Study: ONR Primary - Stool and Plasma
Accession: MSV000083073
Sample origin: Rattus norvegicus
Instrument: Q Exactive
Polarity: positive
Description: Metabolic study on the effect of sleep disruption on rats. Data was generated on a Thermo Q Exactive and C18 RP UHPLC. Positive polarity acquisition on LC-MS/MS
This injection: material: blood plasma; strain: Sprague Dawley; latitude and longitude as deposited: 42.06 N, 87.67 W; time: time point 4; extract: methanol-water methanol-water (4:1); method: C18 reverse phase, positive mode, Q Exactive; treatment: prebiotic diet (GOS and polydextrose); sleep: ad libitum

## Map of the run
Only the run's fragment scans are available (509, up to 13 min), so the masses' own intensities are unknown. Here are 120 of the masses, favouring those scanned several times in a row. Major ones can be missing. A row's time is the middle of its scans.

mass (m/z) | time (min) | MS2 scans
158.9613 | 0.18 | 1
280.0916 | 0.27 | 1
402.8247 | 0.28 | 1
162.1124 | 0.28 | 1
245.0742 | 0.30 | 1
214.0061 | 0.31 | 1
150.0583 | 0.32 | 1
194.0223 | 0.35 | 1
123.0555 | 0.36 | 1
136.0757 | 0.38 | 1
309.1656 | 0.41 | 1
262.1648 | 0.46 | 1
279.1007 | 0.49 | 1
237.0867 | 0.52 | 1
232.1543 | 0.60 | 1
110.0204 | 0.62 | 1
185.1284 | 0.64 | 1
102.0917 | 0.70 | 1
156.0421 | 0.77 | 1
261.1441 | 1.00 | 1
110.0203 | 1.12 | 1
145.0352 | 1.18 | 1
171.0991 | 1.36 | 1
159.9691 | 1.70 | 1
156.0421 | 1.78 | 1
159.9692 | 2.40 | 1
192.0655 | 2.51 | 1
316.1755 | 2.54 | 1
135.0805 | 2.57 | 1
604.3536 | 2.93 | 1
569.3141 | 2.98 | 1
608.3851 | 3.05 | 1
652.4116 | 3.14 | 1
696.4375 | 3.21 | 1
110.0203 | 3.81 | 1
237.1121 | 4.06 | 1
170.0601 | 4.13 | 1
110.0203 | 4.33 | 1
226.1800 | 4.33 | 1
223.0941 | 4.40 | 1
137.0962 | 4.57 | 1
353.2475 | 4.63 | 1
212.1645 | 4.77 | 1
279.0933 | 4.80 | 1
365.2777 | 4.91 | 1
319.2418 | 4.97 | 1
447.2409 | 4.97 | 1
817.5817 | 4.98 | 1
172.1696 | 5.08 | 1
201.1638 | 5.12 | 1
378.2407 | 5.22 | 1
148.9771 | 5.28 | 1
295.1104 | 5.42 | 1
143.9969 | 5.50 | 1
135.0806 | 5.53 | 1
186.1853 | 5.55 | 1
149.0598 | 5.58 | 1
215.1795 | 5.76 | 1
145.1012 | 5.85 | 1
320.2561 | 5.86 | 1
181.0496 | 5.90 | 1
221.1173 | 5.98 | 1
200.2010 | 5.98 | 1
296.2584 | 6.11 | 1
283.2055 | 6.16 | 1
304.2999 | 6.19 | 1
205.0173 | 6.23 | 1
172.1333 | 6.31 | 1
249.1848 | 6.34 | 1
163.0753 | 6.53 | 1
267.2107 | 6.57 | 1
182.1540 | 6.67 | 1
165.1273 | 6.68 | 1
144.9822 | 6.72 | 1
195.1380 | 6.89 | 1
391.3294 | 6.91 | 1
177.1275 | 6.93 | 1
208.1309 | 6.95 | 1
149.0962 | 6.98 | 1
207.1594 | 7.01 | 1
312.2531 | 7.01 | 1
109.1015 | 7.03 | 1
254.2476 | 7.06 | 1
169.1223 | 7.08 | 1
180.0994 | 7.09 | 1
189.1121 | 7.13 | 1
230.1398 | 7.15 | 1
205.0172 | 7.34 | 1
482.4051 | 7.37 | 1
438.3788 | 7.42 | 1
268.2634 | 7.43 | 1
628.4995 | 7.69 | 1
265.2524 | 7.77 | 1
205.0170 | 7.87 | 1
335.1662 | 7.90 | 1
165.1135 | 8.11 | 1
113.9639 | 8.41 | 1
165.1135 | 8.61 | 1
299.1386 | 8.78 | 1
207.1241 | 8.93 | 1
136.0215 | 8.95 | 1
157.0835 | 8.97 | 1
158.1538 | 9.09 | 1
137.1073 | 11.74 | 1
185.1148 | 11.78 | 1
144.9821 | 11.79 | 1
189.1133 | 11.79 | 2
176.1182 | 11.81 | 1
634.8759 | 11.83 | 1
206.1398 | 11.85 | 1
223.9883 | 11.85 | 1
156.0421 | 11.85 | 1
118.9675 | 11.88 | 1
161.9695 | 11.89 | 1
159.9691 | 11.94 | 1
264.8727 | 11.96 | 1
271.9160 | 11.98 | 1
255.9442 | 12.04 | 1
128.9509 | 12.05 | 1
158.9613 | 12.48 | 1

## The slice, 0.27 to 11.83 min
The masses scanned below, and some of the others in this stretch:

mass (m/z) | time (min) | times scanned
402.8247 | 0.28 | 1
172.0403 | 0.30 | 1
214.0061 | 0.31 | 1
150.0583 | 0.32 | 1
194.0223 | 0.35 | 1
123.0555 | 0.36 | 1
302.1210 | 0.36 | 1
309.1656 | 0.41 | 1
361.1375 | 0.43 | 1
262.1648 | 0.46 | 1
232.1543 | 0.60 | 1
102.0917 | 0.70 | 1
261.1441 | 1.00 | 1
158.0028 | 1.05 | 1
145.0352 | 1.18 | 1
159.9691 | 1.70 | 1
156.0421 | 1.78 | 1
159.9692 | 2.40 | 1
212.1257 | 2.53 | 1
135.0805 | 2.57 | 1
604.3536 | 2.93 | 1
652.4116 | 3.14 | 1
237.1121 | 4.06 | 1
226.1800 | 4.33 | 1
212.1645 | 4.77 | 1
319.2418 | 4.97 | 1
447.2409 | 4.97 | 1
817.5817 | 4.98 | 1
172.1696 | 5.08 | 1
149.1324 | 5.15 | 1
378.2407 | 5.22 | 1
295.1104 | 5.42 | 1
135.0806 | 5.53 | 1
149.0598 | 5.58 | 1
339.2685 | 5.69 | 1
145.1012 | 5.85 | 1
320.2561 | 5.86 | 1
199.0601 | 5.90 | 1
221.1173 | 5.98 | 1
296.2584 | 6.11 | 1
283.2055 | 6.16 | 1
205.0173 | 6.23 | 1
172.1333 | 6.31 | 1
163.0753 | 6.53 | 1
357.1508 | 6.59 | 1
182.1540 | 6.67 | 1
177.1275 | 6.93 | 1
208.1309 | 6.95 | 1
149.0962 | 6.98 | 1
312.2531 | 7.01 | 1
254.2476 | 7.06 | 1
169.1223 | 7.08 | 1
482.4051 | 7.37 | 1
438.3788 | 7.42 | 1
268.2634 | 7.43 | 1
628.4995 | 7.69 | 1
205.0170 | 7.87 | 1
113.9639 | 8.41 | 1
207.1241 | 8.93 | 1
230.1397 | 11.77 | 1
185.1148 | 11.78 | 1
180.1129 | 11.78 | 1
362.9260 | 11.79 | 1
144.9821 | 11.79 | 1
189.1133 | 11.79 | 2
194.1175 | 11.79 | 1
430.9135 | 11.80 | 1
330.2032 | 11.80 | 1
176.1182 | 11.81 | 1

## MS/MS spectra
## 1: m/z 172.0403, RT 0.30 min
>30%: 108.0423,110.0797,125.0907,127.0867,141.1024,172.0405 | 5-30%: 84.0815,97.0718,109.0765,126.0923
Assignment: Composition C5H11NNaO2S+; not identified further. Another ion of the same compound would help confirm this.

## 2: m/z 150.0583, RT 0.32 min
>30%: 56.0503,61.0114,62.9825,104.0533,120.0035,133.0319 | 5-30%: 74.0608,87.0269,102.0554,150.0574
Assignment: Precursor loses NH3 to 133.0319, CH2O2 to 104.0533, CH4S to 102.0554. Assigned ions: 133.0319 C5H9O2S+, 104.0533 C4H10NS+, 102.0554 C4H8NO2+, 87.0269 C4H7S+, 61.0114 C2H5S+, 56.0503 C3H6N+. [M+H]+ of C5H11NO2S, probably Methionine, CSCCC(N)C(=O)O. Estimated probability 0.88. Class: Carboxylic acids and derivatives.
Possible structures for C5H11NO2S [M+H]+ (probability):
  Methionine, CSCCC(N)C(=O)O, p=0.88
  other, p=0.12

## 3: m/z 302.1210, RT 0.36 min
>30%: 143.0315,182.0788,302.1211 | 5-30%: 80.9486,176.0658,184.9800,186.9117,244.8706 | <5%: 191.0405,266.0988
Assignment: C11H21NNaO7+; most likely C11H21NO7 as [M+Na]+. No structure assigned. A better scan would help confirm this. Estimated probability 0.92.

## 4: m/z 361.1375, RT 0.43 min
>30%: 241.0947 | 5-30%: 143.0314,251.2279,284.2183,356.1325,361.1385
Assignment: C16H22N2NaO6+; most likely C16H22N2O6 as [M+Na]+. No structure assigned. Another ion of the same compound would help confirm this. Estimated probability 0.73.

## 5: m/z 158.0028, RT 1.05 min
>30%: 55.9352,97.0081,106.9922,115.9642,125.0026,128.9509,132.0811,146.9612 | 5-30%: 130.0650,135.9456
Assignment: Formula: undetermined. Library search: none.

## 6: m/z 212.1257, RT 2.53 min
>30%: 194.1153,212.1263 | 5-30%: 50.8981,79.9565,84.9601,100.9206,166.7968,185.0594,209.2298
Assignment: Precursor loses H2O to 194.1153. Best ion formula, uncertain: C9H19NNaO3+. Estimated probability 0.52.

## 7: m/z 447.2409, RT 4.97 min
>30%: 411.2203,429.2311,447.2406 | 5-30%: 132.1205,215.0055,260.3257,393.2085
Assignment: Precursor loses H2O to 429.2311, 2 H2O to 411.2203. Formula: undetermined. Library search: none.

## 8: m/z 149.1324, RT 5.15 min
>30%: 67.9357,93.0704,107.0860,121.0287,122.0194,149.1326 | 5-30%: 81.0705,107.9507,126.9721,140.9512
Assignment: Precursor loses C3H6 to 107.0860, C4H8 to 93.0704, C5H8 to 81.0705. Fragments: 107.0860 C8H11+, 93.0704 C7H9+, 81.0705 C6H9+. Best ion formula, uncertain: C11H17+.

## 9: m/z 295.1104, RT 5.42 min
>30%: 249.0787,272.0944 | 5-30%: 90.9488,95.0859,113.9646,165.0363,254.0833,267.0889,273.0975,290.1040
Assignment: Likely iron adduct ion: FeC13H23N2O2+. Estimated probability 0.70.

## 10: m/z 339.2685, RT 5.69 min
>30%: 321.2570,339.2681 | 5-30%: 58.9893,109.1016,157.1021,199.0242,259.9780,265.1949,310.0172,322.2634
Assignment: Peaks explained: 265.1949 C20H25+, 157.1021 C12H13+, 109.1016 C8H13+. Best ion formula, uncertain: C24H35O+.

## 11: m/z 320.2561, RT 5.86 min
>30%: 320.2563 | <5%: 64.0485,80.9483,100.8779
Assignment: Composition C18H35NNaO2+; not identified further. Another ion of the same compound would help confirm this.

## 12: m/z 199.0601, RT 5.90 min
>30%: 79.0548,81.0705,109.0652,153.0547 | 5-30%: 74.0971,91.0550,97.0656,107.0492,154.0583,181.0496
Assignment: Precursor loses H2O to 181.0496, CH2O2 to 153.0547. Fragment formulas: 153.0547 C8H9O3+, 109.0652 C7H9O+, 81.0705 C6H9+, 79.0548 C6H7+. C9H11O5+; most likely C9H10O5 as [M+H]+. No structure assigned. Estimated probability 0.86.

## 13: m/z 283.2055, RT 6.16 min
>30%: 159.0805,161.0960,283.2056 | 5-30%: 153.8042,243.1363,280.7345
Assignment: Peaks explained: 161.0960 C11H13O+, 159.0805 C11H11O+. Best ion formula, uncertain: C20H27O+. Estimated probability 0.51.

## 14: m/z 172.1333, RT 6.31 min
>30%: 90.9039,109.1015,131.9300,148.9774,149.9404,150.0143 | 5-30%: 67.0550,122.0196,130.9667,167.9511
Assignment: Peaks explained: 109.1015 C8H13+, 67.0550 C5H7+. Best ion formula, uncertain: C9H18NO2+. Some main peaks are unassigned, so the spectrum may be mixed.

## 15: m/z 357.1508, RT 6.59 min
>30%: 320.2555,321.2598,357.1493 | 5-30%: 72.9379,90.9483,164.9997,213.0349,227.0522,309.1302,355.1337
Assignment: Likely iron adduct ion: FeC12H33N2O4S+. Estimated probability 0.75.

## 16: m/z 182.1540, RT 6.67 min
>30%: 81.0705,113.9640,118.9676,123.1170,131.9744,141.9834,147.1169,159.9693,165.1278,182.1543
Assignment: Precursor loses NH3 to 165.1278, H2O + NH3 to 147.1169. Assigned product ions: 165.1278 C11H17O+, 147.1169 C11H15+, 123.1170 C9H15+, 81.0705 C6H9+. Composition C11H20NO+; not identified further. Estimated probability 0.97.

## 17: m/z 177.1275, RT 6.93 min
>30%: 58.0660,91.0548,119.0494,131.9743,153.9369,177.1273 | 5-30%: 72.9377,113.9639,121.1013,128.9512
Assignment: Composition C12H17O+; not identified further. A better scan would help confirm this.

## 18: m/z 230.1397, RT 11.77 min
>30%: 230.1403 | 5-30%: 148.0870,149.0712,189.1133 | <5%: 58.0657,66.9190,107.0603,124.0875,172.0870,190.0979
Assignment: Peaks explained: 189.1133 C10H13N4+, 172.0870 C10H10N3+, 148.0870 C8H10N3+. Best ion formula, uncertain: C12H16N5+. Estimated probability 0.66.

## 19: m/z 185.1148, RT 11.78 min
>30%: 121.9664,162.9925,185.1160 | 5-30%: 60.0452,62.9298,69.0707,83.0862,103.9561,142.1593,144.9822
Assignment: Reads as inorganic or metal-containing ion. A better scan would help confirm this. Estimated probability 0.78.

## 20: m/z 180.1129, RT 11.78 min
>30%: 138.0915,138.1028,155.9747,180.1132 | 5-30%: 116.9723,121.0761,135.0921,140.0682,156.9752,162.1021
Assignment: Precursor loses H2O to 162.1021, C2H2O to 138.1028, CH3NO to 135.0921. Assigned ions: 162.1021 C9H12N3+, 138.1028 C7H12N3+, 138.0915 C8H12NO+, 135.0921 C8H11N2+, 121.0761 C7H9N2+. C9H14N3O+; most likely C9H13N3O as [M+H]+. No structure assigned. Estimated probability 0.75.

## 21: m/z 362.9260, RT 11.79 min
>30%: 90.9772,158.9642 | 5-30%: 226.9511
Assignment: Reads as salt cluster ion. Estimated probability 0.94.

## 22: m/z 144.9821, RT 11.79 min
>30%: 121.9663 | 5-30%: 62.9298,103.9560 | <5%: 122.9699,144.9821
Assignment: Reads as inorganic or metal-containing ion. Estimated probability 0.80.

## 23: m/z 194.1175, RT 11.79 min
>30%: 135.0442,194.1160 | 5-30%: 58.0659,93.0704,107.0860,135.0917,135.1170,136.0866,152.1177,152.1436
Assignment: Precursor loses C3H9N to 135.0442. By mass alone: 135.1170 C10H15+, 135.0917 C8H11N2+, 107.0860 C8H11+, 93.0704 C7H9+. Formula: undetermined. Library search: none.

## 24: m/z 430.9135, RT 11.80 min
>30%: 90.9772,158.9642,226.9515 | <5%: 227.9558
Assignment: Reads as salt cluster ion. Estimated probability 0.84.

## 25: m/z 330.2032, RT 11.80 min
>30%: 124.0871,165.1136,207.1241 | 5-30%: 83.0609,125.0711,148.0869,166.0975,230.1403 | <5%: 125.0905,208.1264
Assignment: By mass alone: 166.0975 C8H12N3O+, 165.1136 C8H13N4+, 125.0711 C6H9N2O+, 124.0871 C6H10N3+, 83.0609 C4H7N2+. Formula: undetermined. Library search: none.

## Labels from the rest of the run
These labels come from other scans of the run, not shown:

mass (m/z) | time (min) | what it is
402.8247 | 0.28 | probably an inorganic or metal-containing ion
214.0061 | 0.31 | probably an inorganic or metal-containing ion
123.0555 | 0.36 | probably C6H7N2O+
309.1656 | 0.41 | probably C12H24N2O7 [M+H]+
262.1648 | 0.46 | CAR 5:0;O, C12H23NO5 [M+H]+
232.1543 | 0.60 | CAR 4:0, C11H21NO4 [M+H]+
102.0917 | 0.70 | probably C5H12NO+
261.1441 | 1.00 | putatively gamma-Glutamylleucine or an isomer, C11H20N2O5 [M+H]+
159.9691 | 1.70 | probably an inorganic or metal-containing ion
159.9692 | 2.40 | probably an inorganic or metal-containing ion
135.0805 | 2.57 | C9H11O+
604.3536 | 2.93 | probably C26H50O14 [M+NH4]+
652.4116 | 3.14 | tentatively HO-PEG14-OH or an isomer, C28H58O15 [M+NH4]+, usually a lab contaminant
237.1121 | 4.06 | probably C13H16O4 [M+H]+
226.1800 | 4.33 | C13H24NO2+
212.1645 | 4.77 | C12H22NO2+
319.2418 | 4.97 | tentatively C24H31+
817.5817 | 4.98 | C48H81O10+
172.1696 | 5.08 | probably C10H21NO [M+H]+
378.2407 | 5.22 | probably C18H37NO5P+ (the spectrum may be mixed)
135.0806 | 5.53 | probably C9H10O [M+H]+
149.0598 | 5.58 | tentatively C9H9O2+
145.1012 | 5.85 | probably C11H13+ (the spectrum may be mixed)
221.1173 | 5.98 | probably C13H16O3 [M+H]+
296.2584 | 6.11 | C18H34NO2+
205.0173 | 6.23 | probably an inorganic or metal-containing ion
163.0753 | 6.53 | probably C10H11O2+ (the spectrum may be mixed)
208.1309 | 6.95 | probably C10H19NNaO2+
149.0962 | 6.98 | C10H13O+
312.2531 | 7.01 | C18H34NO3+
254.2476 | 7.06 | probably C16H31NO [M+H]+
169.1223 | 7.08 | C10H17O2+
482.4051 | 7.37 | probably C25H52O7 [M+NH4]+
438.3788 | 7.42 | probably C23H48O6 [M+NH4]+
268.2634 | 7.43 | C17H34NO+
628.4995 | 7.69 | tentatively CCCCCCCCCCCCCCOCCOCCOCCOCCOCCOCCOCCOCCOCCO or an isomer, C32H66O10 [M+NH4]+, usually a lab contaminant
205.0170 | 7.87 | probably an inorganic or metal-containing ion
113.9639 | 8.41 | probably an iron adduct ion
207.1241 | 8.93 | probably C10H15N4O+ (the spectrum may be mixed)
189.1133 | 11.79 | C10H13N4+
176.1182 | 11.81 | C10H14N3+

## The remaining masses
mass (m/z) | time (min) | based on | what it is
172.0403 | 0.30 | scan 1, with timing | probably [M+Na]+ of the molecule that gives 150.0583 (likely Methionine)
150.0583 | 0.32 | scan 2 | likely Methionine, C5H11NO2S [M+H]+
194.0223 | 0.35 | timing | probably [M+2Na-H]+ of the molecule that gives 150.0583 (likely Methionine)
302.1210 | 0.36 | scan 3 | probably C11H21NO7 [M+Na]+
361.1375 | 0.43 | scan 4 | probably C16H22N2O6 [M+Na]+
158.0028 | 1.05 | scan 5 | unknown
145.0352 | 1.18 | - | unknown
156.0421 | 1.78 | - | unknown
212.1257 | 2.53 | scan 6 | tentatively C9H19NNaO3+
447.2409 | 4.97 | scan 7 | unknown
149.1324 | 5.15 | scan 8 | tentatively C11H17+
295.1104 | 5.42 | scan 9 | probably an iron adduct ion
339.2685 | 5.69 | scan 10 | tentatively C24H35O+
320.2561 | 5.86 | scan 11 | probably C18H35NNaO2+
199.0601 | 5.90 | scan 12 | probably C9H10O5 [M+H]+
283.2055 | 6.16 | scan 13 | tentatively C20H27O+
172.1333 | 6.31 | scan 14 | tentatively C9H18NO2+ (the spectrum may be mixed)
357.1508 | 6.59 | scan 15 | probably an iron adduct ion
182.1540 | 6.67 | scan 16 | C11H20NO+
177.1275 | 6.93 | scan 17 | probably C12H17O+
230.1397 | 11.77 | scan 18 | tentatively C12H16N5+
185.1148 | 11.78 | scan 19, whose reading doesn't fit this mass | unknown
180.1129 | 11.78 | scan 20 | probably C9H13N3O [M+H]+
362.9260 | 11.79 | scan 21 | probably a salt cluster ion
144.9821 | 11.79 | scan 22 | probably an inorganic or metal-containing ion
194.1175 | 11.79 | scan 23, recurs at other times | unknown (perhaps background, or a peak's tail)
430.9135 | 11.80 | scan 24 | probably a salt cluster ion
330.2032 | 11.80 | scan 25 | unknown

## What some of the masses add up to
- At 0.32 min, 3 masses probably come from one molecule, likely Methionine (C5H11NO2S): 150.0583 [M+H]+, 172.0403 [M+Na]+ and 194.0223 [M+2Na-H]+.